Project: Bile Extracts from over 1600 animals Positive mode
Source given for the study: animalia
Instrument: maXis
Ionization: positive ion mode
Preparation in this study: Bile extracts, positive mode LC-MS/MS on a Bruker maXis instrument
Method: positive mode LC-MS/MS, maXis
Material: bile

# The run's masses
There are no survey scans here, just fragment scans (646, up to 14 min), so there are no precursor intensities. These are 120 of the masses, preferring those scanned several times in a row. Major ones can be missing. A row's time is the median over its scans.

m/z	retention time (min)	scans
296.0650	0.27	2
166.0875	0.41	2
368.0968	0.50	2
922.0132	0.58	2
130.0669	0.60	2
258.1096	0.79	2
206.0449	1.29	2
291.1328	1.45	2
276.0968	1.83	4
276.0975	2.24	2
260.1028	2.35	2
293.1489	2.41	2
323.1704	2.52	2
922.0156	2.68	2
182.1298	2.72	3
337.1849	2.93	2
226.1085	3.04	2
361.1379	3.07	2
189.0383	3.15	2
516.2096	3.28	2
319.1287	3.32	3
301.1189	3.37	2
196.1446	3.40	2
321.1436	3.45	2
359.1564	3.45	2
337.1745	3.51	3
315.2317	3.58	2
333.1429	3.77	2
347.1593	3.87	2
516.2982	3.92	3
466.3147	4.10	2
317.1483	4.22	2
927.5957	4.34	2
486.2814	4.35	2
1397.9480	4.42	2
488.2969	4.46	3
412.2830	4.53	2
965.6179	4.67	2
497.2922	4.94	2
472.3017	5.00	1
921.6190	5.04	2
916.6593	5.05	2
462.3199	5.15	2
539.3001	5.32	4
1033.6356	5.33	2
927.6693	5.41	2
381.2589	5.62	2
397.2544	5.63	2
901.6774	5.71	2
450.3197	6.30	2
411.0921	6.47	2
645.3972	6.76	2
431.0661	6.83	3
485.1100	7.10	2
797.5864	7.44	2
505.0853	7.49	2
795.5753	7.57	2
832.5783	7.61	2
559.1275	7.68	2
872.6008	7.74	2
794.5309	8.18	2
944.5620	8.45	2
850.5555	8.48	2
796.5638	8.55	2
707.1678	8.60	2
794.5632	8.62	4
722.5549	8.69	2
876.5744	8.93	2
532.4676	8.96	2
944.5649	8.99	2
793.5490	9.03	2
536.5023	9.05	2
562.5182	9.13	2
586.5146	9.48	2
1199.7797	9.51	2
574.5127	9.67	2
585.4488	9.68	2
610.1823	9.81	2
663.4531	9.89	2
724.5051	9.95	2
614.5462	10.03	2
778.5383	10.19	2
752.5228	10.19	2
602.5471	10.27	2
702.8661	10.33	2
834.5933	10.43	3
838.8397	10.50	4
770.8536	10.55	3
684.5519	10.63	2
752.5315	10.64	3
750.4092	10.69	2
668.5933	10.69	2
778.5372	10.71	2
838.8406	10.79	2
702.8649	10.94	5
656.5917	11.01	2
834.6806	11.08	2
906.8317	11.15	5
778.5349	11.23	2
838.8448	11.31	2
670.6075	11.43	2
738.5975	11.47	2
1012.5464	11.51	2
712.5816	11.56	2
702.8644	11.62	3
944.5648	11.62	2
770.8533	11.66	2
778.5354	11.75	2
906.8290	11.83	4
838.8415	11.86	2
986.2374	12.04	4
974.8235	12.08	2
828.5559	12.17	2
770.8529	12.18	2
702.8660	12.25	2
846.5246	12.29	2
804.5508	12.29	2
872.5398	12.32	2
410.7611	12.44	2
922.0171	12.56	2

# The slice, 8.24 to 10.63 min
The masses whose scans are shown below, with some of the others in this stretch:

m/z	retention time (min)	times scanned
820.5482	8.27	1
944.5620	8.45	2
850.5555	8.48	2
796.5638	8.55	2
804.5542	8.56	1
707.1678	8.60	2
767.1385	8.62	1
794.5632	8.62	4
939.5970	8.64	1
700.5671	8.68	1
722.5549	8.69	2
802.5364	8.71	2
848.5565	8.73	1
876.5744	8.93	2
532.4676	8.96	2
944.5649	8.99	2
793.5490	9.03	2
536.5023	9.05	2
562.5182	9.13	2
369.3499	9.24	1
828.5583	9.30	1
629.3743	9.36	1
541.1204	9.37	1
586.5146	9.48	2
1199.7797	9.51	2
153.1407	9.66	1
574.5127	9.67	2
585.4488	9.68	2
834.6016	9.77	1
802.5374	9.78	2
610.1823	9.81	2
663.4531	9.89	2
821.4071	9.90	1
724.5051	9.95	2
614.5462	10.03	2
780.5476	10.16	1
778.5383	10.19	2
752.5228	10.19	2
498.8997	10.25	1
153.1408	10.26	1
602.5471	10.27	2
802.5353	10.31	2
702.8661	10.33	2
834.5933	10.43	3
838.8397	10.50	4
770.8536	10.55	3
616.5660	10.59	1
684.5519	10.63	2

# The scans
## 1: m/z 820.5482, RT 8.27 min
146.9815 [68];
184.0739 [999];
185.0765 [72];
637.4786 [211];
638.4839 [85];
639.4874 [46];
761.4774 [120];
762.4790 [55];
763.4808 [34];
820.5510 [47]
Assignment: Ion formula C44H80NNaO9P+; adduct and structure open. (p = 0.94).
Peak formulas, by exact mass: 146.9815 C2H5NaO4P+ | 761.4774 C41H71NaO9P+ loss of C3H9N

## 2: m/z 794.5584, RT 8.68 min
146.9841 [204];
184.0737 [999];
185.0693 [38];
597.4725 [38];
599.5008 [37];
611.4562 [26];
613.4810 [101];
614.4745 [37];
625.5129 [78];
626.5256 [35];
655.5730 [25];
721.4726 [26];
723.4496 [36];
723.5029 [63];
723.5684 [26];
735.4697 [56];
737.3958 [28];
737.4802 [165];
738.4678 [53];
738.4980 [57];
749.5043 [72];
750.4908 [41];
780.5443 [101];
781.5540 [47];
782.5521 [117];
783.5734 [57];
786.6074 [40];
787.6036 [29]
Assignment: Ion formula probably C45H79NO8P+.

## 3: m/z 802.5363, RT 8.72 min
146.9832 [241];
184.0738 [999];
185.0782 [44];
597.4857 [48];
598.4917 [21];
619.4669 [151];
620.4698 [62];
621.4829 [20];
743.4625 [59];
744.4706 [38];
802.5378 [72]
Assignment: Ion formula C44H78NNaO8P+; adduct and structure open. (p = 0.94). Class: Glycerophospholipids.
Peak formulas, by exact mass: 743.4625 C41H69NaO8P+ loss of C3H9N | 802.5378 C44H78NNaO8P+ precursor

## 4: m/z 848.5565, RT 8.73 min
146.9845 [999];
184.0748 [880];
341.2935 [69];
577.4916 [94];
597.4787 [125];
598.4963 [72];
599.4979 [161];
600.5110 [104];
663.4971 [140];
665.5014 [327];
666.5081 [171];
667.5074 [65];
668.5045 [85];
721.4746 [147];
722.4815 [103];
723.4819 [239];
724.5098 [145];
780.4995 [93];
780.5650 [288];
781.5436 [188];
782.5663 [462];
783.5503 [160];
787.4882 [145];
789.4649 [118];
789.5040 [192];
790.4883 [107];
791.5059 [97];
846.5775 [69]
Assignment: Ion formula probably C46H84KNO8P+. Another ion of the same compound would help confirm this. (p = 0.57).
Peak formulas, by exact mass: 780.4995 C41H76KNO8P+ loss of C5H8 | 791.5059 C43H77KO8P+ loss of C3H7N

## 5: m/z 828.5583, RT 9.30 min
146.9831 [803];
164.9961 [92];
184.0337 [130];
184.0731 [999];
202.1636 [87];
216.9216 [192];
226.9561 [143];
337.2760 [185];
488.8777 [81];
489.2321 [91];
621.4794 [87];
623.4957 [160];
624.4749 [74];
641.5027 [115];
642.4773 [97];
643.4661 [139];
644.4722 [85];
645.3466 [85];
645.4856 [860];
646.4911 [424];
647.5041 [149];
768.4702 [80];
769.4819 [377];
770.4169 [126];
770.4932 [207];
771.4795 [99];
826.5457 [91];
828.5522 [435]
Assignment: Ion formula probably C48H79NO8P+. A better scan would help confirm this. (p = 0.68).
Peak formulas, by exact mass: 146.9831 C4H4O4P+ | 164.9961 C4H6O5P+ | 184.0731 C5H15NO4P+ | 337.2760 C21H37O3+ | 624.4749 C36H67NO5P+ | 643.4661 C36H68O7P+ | 769.4819 C45H70O8P+ loss of C3H9N

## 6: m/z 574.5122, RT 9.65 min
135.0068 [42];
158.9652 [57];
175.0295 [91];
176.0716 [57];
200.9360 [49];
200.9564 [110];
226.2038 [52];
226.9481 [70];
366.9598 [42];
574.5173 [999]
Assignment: Ion formula C35H69NNaO3+; adduct and structure open. Another ion of the same compound would help confirm this.

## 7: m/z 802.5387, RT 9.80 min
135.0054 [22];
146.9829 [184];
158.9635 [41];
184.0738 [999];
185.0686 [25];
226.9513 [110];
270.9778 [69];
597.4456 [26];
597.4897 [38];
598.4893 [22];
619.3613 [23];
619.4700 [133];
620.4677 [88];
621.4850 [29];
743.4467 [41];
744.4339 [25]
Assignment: Tentatively the lipid PC 38:7;O (C46H78NO9P, [M+H-H2O]+). (p = 0.59).
Peak formulas, by exact mass: 146.9829 C4H4O4P+ | 184.0738 C5H15NO4P+

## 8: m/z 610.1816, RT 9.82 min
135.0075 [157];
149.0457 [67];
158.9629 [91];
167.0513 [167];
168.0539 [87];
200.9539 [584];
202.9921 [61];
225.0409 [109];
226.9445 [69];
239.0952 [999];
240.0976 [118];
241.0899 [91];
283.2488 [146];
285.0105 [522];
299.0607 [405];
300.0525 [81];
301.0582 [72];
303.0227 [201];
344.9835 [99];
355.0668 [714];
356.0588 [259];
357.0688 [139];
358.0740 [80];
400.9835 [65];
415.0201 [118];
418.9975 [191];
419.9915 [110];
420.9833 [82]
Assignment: Reads as siloxane background ion. (p = 0.95)

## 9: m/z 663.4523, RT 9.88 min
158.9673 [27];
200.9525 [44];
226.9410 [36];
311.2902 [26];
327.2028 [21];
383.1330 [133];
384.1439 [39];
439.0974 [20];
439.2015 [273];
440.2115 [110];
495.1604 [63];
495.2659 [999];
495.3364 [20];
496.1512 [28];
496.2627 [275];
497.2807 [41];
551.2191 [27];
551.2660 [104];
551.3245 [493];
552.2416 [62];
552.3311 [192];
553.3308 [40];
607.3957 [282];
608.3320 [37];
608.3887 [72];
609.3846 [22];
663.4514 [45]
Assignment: Likely Tris(2,4-di-tert-butylphenyl)phosphate, CC(C)(C)c1ccc(OP(=O)(Oc2ccc(C(C)(C)C)cc2C(C)(C)C)Oc2ccc(C(C)(C)C)cc2C(C)(C)C)c(C(C)(C)C)c1 (C42H63O4P, [M+H]+). (p = 0.82). Class: Organic phosphoric acids and derivatives.
Peak formulas, by exact mass: 439.2015 C26H32O4P+ | 495.2659 C30H40O4P+ | 497.2807 C30H42O4P+ | 551.3245 C34H48O4P+ | 607.3957 C38H56O4P+ loss of C4H8 | 663.4514 C42H64O4P+ precursor
Candidates for C42H63O4P [M+H]+, with the chance of each: Tris(2,4-di-tert-butylphenyl)phosphate, CC(C)(C)c1ccc(OP(=O)(Oc2ccc(C(C)(C)C)cc2C(C)(C)C)Oc2ccc(C(C)(C)C)cc2C(C)(C)C)c(C(C)(C)C)c1 82% | not listed 18%

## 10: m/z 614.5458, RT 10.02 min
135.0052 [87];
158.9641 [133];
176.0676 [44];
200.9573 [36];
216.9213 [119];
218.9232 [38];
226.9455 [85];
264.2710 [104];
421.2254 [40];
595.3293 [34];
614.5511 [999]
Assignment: Ion formula probably C38H73NNaO3+. Another ion of the same compound would help confirm this.

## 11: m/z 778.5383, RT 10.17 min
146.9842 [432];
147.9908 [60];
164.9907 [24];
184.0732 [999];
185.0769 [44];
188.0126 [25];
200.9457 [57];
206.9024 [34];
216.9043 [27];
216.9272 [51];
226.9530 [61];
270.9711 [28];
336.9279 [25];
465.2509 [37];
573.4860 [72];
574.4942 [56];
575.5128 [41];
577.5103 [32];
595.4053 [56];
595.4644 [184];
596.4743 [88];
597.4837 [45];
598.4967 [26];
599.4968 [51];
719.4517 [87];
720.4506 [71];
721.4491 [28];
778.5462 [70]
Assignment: C44H77NO8P+; most likely C44H76NO8P as [M+H]+. No structure assigned. (p = 0.80).
Peak formulas, by exact mass: 146.9842 C4H4O4P+ | 184.0732 C5H15NO4P+ | 573.4860 C37H65O4+ | 778.5462 C44H77NO8P+ precursor

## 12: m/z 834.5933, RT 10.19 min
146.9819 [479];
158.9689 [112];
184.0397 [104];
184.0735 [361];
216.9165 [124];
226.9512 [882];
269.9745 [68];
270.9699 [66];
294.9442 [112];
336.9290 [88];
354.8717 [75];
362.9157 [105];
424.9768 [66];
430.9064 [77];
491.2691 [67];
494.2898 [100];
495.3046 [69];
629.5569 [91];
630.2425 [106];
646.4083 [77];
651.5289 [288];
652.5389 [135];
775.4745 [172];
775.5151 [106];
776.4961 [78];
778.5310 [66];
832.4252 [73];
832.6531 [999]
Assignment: Ion formula probably C48H85NO8P+. A better scan would help confirm this. Some main peaks are unassigned, so the spectrum may be mixed.

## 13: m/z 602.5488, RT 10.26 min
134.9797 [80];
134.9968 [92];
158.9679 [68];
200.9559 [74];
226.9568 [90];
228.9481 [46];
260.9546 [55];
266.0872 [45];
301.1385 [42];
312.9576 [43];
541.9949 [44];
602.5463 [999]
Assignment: Ion formula probably C37H73NNaO3+. Another ion of the same compound would help confirm this.

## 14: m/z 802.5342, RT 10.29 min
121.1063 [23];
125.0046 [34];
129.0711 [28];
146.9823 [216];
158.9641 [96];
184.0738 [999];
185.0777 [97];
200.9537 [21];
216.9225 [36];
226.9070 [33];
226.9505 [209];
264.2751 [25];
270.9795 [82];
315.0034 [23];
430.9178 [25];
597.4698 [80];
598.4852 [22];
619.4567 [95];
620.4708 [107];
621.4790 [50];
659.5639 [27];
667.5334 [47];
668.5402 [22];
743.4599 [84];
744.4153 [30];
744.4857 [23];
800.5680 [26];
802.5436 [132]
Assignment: C46H77NO8P+; most likely C46H76NO8P as [M+H]+. No structure assigned. (p = 0.76). Class: Glycerophospholipids.
Peak formulas, by exact mass: 184.0738 C5H15NO4P+ | 667.5334 C43H71O5+ | 743.4599 C43H68O8P+ loss of C3H9N | 802.5436 C46H77NO8P+ precursor

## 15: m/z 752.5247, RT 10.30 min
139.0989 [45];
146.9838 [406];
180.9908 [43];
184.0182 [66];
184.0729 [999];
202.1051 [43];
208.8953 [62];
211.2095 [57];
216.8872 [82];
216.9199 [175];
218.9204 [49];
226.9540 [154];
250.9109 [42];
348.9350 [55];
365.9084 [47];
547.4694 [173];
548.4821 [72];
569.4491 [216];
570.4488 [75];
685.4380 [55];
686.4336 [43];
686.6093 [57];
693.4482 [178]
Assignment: Ion formula probably C42H75NO8P+. (p = 0.50).
Peak formulas, by exact mass: 146.9838 C4H4O4P+ | 180.9908 C4H6O6P+ | 184.0729 C5H15NO4P+ | 693.4482 C39H66O8P+ loss of C3H9N

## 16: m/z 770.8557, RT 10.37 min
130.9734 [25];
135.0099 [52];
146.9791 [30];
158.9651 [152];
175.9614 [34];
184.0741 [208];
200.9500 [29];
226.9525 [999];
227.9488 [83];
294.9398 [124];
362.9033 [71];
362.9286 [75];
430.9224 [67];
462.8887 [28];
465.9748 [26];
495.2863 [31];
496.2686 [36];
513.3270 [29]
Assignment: Reads as salt cluster ion. (p = 0.90)

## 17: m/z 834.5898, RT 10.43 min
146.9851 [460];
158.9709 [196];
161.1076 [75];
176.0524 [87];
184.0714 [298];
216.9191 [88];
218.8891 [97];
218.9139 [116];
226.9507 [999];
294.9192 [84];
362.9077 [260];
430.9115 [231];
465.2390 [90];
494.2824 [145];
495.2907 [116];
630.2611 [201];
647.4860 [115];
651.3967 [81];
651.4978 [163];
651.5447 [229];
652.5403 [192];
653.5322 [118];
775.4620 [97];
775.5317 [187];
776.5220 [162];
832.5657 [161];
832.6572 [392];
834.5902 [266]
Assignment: Ion formula C48H85NO8P+; adduct and structure open. A better scan would help confirm this.

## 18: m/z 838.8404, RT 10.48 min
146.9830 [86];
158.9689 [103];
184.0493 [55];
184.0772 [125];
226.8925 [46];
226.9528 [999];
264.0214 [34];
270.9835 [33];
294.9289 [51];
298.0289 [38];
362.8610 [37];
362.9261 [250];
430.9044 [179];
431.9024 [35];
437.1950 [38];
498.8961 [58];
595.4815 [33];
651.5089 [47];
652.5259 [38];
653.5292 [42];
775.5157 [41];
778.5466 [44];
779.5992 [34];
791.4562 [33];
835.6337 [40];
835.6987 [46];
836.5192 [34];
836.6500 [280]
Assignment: Reads as salt cluster ion. A better scan would help confirm this. (p = 0.88)

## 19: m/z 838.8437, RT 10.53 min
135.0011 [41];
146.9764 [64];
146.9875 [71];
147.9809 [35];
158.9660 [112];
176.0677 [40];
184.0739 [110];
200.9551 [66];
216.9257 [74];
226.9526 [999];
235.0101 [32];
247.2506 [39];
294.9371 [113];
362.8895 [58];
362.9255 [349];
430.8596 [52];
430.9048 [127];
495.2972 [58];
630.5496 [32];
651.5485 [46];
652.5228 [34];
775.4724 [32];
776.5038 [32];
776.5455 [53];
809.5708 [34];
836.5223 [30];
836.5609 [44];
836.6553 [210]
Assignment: Reads as salt cluster ion. A better scan would help confirm this. (p = 0.76)

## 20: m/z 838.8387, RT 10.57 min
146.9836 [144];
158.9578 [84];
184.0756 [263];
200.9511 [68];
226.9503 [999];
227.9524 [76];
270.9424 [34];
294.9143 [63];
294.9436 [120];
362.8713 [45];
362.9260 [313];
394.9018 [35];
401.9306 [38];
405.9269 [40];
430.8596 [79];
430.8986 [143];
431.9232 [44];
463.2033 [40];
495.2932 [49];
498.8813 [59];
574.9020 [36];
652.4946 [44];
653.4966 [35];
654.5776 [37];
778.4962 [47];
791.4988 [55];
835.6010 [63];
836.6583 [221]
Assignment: Reads as salt cluster ion. A better scan would help confirm this. (p = 0.88)

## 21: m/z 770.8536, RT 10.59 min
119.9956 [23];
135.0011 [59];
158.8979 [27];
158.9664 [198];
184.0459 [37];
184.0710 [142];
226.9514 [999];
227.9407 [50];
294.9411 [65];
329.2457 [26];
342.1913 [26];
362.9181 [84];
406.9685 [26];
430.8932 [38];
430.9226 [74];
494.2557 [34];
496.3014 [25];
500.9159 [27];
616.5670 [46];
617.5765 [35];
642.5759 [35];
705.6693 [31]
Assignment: Reads as salt cluster ion. (p = 0.90)

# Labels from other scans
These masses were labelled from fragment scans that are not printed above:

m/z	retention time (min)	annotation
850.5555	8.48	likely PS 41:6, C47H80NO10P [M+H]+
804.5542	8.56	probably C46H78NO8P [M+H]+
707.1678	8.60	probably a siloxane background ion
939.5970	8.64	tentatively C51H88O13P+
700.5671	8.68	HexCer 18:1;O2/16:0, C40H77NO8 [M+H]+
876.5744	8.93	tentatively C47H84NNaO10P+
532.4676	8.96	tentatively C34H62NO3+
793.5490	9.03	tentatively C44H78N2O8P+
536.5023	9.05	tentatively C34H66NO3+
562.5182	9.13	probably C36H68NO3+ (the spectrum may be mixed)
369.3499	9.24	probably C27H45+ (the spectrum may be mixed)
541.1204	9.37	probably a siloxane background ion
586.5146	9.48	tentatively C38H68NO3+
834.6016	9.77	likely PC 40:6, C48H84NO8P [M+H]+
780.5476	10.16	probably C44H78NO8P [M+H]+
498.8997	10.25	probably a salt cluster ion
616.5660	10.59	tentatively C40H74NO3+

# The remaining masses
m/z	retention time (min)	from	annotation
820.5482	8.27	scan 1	C44H80NNaO9P+
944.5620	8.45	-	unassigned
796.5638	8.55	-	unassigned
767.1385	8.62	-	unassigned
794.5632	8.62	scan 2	perhaps an isotope peak of C45H79NO8P+
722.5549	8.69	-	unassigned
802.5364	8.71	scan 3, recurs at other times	C44H78NNaO8P+ (perhaps background, or a peak's tail)
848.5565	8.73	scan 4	tentatively C46H84KNO8P+
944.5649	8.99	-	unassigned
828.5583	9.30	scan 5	tentatively C48H79NO8P+
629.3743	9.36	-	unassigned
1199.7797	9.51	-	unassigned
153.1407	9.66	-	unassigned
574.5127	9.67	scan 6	probably C35H69NNaO3+
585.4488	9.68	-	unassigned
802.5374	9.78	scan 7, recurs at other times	tentatively PC 38:7;O, C46H78NO9P [M+H-H2O]+ (perhaps background, or a peak's tail)
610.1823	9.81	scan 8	probably a siloxane background ion
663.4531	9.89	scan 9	likely Tris(2,4-di-tert-butylphenyl)phosphate, C42H63O4P [M+H]+, usually a lab contaminant
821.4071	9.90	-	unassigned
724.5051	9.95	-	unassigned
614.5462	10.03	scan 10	tentatively C38H73NNaO3+
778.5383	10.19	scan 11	probably C44H76NO8P [M+H]+
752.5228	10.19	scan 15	tentatively C42H75NO8P+
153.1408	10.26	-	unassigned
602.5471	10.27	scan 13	tentatively C37H73NNaO3+
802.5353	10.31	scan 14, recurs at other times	probably C46H76NO8P [M+H]+ (perhaps background, or a peak's tail)
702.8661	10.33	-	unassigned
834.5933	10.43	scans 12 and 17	tentatively C48H85NO8P+ (the spectrum may be mixed)
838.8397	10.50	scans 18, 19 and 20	probably a salt cluster ion
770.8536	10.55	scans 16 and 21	probably a salt cluster ion
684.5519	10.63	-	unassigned